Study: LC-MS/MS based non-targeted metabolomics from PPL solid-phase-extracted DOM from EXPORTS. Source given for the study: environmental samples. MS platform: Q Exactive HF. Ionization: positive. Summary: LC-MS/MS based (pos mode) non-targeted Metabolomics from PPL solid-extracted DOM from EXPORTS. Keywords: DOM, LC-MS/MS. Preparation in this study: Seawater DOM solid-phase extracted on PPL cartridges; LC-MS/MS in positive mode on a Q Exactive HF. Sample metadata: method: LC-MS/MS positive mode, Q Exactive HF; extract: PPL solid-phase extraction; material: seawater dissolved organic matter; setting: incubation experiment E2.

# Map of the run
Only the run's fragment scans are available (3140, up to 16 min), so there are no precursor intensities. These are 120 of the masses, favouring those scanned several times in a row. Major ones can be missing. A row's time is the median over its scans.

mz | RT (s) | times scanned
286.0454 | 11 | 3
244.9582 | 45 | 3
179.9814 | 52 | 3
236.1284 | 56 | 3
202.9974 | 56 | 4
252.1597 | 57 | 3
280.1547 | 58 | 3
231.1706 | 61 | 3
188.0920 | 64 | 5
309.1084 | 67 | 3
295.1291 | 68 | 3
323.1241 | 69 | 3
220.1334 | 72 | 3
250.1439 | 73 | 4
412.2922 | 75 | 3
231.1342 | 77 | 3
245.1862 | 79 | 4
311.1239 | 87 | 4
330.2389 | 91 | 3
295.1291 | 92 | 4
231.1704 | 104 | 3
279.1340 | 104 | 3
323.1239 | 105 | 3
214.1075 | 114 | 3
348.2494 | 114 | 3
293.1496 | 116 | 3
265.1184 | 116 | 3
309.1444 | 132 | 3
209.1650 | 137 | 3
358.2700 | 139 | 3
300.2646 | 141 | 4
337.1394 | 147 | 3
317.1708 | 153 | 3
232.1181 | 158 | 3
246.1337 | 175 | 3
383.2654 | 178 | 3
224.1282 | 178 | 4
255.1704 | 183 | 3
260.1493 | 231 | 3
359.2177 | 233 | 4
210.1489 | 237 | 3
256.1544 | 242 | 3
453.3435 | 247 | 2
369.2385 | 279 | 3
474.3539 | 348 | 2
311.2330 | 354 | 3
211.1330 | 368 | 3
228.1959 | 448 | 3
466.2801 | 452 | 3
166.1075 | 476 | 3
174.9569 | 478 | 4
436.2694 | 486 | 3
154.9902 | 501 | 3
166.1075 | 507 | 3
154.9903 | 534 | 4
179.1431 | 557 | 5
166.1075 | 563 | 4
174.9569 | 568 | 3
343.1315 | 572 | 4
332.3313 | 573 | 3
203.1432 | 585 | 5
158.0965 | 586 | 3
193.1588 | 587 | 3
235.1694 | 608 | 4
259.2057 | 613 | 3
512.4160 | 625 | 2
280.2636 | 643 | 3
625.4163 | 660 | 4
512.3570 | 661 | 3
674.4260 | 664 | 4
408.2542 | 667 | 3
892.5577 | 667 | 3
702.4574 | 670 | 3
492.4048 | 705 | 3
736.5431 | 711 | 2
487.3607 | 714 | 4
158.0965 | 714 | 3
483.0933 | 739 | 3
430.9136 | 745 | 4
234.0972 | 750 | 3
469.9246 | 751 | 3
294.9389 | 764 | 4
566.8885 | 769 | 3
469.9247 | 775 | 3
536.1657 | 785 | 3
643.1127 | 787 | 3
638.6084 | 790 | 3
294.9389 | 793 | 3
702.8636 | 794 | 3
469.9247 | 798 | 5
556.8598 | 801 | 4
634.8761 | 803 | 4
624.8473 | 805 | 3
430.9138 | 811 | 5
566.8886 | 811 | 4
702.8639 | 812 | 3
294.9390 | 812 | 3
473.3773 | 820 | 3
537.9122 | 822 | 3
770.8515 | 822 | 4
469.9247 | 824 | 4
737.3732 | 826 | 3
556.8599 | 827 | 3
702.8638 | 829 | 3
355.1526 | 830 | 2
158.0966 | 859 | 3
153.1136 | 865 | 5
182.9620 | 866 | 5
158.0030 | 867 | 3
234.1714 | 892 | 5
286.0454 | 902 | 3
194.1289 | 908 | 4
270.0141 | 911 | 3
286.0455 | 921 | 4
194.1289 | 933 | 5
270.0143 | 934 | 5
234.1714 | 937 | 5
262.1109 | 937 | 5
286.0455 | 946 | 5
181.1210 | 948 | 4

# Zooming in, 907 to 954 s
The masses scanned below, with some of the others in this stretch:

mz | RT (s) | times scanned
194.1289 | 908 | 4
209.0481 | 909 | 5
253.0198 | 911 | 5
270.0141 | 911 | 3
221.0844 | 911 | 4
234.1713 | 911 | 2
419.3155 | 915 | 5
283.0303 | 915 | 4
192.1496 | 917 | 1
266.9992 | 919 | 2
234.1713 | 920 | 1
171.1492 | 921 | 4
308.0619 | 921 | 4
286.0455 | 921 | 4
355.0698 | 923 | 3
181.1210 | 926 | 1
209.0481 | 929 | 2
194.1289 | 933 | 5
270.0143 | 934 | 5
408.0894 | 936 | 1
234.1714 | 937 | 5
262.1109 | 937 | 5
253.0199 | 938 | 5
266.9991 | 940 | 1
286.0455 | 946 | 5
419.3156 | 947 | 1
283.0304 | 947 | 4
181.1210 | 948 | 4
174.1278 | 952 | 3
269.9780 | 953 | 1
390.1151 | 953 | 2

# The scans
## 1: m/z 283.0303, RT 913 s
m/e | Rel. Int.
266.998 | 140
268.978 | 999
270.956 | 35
Reads as inorganic or metal-containing ion. Estimated probability 0.80.

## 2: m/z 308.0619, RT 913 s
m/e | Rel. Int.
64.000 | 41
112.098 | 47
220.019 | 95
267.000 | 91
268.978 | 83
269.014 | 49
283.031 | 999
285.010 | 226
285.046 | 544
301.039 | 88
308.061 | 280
Reads as metal adduct ion. Estimated probability 0.62.

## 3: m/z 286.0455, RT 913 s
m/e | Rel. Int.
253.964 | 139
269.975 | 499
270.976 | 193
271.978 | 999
Reads as inorganic or metal-containing ion. A better scan would help confirm this. Estimated probability 0.78.

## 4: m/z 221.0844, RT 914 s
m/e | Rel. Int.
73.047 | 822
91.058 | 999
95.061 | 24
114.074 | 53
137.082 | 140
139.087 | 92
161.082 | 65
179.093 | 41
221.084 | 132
Reads as metal adduct ion. Estimated probability 0.97.

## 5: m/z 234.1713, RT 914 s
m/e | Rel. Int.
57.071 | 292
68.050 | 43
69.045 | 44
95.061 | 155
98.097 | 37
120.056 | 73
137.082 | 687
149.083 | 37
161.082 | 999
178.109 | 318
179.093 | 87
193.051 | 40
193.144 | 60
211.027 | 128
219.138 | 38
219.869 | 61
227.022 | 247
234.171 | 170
Likely formula C12H19N5 ([M+H]+, ion C12H20N5+). Estimated probability 0.75.
Peak assignments:
- 57.071: C4H9+
- 68.050: C4H6N+
- 69.045: C3H5N2+
- 95.061: C5H7N2+
- 120.056: C6H6N3+
- 137.082: C6H9N4+
- 161.082: C8H9N4+
- 178.109: C8H12N5+
- 234.171: C12H20N5+ precursor

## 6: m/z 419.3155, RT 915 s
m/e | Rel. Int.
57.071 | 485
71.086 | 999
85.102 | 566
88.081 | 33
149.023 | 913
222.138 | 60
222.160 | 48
Likely formula C26H42O4 ([M+H]+, ion C26H43O4+). Estimated probability 0.98. Likely class: Benzene and substituted derivatives.
Peak assignments:
- 57.071: C4H9+
- 71.086: C5H11+
- 85.102: C6H13+
- 149.023: C8H5O3+

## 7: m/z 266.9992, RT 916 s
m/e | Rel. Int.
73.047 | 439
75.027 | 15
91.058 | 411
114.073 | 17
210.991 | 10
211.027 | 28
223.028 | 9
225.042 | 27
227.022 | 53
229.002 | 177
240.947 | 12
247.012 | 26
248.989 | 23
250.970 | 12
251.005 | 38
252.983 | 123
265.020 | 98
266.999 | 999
Reads as metal adduct ion. Estimated probability 0.59.

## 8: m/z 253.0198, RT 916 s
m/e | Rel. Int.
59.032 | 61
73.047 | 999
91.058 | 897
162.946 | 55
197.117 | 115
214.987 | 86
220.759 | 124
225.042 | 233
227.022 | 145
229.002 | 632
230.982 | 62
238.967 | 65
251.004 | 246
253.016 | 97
Reads as iron adduct ion (FeC7H17O4S+). Estimated probability 0.92.

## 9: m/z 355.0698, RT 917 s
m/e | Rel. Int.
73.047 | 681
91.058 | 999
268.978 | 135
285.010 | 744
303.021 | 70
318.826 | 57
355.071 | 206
Reads as siloxane background ion. Estimated probability 0.95.

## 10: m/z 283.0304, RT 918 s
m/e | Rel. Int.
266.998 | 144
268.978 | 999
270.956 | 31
Reads as inorganic or metal-containing ion. Estimated probability 0.80.

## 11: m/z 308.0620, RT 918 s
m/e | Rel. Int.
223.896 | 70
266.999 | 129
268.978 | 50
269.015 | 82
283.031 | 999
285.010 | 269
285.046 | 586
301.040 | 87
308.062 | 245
Reads as metal adduct ion. Estimated probability 0.62.

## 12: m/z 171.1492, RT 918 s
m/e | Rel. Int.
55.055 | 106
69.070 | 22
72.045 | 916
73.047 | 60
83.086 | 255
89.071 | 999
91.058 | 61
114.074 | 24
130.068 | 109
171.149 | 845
Likely formula C9H18N2O ([M+H]+, ion C9H19N2O+). Estimated probability 0.89.
Candidates for C9H18N2O [M+H]+, with the chance of each:
- 3-Cyclohexyl-1,1-dimethylurea, CN(C)C(=O)NC1CCCCC1 0.14
- not listed 0.86
Peak assignments:
- 55.055: C4H7+
- 72.045: C3H6NO+
- 83.086: C6H11+
- 89.071: C3H9N2O+
- 171.149: C9H19N2O+ precursor

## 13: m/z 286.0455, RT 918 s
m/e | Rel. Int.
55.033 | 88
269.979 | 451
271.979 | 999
Reads as inorganic or metal-containing ion. A better scan would help confirm this. Estimated probability 0.78.

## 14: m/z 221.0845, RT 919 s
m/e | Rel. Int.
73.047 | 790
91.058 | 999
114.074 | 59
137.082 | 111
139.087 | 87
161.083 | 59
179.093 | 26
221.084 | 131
Reads as metal adduct ion. Estimated probability 0.97.

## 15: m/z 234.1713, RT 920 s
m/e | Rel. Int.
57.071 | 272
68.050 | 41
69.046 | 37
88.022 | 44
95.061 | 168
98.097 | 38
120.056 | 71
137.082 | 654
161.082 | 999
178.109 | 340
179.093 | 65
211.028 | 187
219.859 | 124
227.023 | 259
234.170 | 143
Likely formula C12H19N5 ([M+H]+, ion C12H20N5+). Estimated probability 0.75.
Peak assignments:
- 57.071: C4H9+
- 68.050: C4H6N+
- 95.061: C5H7N2+
- 120.056: C6H6N3+
- 137.082: C6H9N4+
- 161.082: C8H9N4+
- 178.109: C8H12N5+
- 234.170: C12H20N5+ precursor

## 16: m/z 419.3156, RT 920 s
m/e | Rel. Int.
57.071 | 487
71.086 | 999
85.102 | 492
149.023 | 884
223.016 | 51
Likely formula C26H42O4 ([M+H]+, ion C26H43O4+). Estimated probability 0.98. Likely class: Benzene and substituted derivatives.
Peak assignments:
- 57.071: C4H9+
- 71.086: C5H11+
- 85.102: C6H13+
- 149.023: C8H5O3+

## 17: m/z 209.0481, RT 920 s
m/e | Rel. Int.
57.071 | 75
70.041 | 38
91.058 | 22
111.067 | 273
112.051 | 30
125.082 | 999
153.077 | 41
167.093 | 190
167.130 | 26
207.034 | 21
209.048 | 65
Fragments with one fitting formula: 111.067 C4H7N4+.

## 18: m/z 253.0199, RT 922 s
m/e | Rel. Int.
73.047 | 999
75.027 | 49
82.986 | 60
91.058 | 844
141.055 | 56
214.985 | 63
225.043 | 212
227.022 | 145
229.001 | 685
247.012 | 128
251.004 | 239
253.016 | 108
Reads as iron adduct ion (FeC7H17O4S+). Estimated probability 0.92.

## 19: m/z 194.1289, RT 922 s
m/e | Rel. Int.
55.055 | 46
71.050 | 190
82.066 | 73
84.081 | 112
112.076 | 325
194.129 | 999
Likely formula C10H15N3O ([M+H]+, ion C10H16N3O+). Estimated probability 0.71.
Peak assignments:
- 55.055: C4H7+
- 71.050: C4H7O+
- 82.066: C5H8N+
- 84.081: C5H10N+
- 112.076: C6H10NO+
- 194.129: C10H16N3O+ precursor

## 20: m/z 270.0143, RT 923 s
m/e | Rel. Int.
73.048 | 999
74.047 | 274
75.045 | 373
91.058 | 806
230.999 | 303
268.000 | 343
Reads as siloxane background ion. A better scan would help confirm this. Estimated probability 0.93.

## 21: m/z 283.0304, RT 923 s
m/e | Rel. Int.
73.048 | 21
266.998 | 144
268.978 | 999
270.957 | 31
Reads as inorganic or metal-containing ion. Estimated probability 0.80.

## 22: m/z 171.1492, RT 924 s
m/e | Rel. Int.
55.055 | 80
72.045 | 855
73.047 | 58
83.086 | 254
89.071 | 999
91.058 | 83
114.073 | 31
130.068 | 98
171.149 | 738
Likely formula C9H18N2O ([M+H]+, ion C9H19N2O+). Estimated probability 0.89.
Candidates for C9H18N2O [M+H]+, with the chance of each:
- 3-Cyclohexyl-1,1-dimethylurea, CN(C)C(=O)NC1CCCCC1 0.14
- not listed 0.86
Peak assignments:
- 55.055: C4H7+
- 72.045: C3H6NO+
- 83.086: C6H11+
- 89.071: C3H9N2O+
- 171.149: C9H19N2O+ precursor

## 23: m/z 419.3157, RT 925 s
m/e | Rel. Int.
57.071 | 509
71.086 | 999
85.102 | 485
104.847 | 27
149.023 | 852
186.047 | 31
Likely formula C26H42O4 ([M+H]+, ion C26H43O4+). Estimated probability 0.98. Likely class: Benzene and substituted derivatives.
Peak assignments:
- 57.071: C4H9+
- 71.086: C5H11+
- 85.102: C6H13+
- 149.023: C8H5O3+

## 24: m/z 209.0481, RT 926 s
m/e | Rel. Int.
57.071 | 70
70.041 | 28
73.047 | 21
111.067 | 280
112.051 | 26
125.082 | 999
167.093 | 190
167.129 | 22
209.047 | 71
Fragments with one fitting formula: 111.067 C4H7N4+.

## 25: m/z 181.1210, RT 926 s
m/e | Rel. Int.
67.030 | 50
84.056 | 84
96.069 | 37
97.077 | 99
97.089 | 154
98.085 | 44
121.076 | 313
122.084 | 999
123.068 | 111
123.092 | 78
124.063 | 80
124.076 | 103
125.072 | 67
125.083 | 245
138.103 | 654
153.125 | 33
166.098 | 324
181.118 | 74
Fragments with one fitting formula: 138.103 C7H12N3+, 125.083 C5H9N4+, 125.072 C6H9N2O+, 124.076 C7H10NO+, 123.092 C7H11N2+, 121.076 C7H9N2+, 84.056 C3H6N3+.

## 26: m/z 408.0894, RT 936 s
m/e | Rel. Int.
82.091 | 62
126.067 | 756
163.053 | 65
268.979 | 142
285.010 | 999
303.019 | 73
Reads as siloxane background ion. Estimated probability 0.95.

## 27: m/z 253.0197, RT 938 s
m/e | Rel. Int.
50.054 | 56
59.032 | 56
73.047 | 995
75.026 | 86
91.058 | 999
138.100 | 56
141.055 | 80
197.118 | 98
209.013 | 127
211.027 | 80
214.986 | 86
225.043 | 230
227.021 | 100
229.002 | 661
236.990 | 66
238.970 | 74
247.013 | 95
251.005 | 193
Reads as iron adduct ion (FeC7H17O4S+). Estimated probability 0.92.

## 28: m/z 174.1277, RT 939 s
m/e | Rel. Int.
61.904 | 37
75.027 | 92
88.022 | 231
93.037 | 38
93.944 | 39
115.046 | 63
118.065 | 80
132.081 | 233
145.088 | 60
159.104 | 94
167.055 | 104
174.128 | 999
[M+H]+ of C12H15N; a weak lead is 2,2,4-Trimethyl-1,2-dihydroquinoline, CC1=CC(C)(C)Nc2ccccc21 or something close to it.

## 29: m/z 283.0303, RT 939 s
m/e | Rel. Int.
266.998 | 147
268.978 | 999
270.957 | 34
Reads as inorganic or metal-containing ion. Estimated probability 0.80.

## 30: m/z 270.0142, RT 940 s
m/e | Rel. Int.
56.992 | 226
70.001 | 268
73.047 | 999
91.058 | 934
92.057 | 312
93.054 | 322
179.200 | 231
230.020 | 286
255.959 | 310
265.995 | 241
Reads as siloxane background ion. A better scan would help confirm this. Estimated probability 0.93.

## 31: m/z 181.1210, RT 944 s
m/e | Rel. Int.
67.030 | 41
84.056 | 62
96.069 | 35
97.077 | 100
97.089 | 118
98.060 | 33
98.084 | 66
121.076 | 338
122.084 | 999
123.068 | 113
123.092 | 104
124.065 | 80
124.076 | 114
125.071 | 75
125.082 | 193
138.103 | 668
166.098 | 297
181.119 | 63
Fragments with one fitting formula: 166.098 C8H12N3O+, 138.103 C7H12N3+, 125.082 C5H9N4+, 125.071 C6H9N2O+, 124.076 C7H10NO+, 123.092 C7H11N2+, 121.076 C7H9N2+, 84.056 C3H6N3+.

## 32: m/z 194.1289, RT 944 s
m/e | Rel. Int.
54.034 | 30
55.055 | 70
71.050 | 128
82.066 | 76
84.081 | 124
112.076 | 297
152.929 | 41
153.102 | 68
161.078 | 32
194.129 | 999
Likely formula C10H15N3O ([M+H]+, ion C10H16N3O+). Estimated probability 0.71.
Peak assignments:
- 54.034: C3H4N+
- 55.055: C4H7+
- 71.050: C4H7O+
- 82.066: C5H8N+
- 84.081: C5H10N+
- 112.076: C6H10NO+
- 153.102: C8H13N2O+
- 194.129: C10H16N3O+ precursor

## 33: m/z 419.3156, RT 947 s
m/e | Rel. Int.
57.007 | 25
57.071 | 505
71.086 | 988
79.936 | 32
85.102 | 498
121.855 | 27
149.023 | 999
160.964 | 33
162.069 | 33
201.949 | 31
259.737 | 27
Likely formula C26H42O4 ([M+H]+, ion C26H43O4+). Estimated probability 0.98. Likely class: Benzene and substituted derivatives.
Peak assignments:
- 57.071: C4H9+
- 71.086: C5H11+
- 85.102: C6H13+
- 149.023: C8H5O3+

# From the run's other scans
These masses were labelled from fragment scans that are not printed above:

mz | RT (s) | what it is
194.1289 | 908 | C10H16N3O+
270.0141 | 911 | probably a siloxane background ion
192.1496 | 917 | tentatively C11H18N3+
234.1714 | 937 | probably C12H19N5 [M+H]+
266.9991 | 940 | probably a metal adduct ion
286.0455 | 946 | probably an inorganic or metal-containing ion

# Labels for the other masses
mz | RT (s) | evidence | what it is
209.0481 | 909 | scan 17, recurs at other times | unassigned (perhaps background, or a peak's tail)
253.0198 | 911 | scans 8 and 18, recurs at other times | probably an iron adduct ion (perhaps background, or a peak's tail)
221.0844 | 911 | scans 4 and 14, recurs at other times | probably a metal adduct ion (perhaps background, or a peak's tail)
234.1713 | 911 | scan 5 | probably C12H19N5 [M+H]+
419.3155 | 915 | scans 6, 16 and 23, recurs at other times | probably C26H42O4 [M+H]+ (perhaps background, or a peak's tail)
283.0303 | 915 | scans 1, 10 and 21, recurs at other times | probably an inorganic or metal-containing ion (perhaps background, or a peak's tail)
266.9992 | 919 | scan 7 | probably a metal adduct ion
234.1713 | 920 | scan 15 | probably C12H19N5 [M+H]+
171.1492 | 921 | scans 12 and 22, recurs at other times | probably C9H18N2O [M+H]+ (perhaps background, or a peak's tail)
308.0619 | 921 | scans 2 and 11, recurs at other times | probably a metal adduct ion (perhaps background, or a peak's tail)
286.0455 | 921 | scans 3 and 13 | probably an inorganic or metal-containing ion
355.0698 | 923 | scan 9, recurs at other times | probably a siloxane background ion (perhaps background, or a peak's tail)
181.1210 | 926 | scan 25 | unassigned
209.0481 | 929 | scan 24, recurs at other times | unassigned (perhaps background, or a peak's tail)
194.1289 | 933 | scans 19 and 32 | probably C10H15N3O [M+H]+
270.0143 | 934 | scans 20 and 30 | probably a siloxane background ion
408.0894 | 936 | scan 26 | probably a siloxane background ion
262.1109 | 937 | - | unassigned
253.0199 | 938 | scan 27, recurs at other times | probably an iron adduct ion (perhaps background, or a peak's tail)
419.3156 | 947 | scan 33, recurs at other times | probably C26H42O4 [M+H]+ (perhaps background, or a peak's tail)
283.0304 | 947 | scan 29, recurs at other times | probably an inorganic or metal-containing ion (perhaps background, or a peak's tail)
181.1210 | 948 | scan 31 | unassigned
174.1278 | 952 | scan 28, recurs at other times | tentatively 2,2,4-Trimethyl-1,2-dihydroquinoline or an isomer, C12H15N [M+H]+, usually a lab contaminant (perhaps background, or a peak's tail)
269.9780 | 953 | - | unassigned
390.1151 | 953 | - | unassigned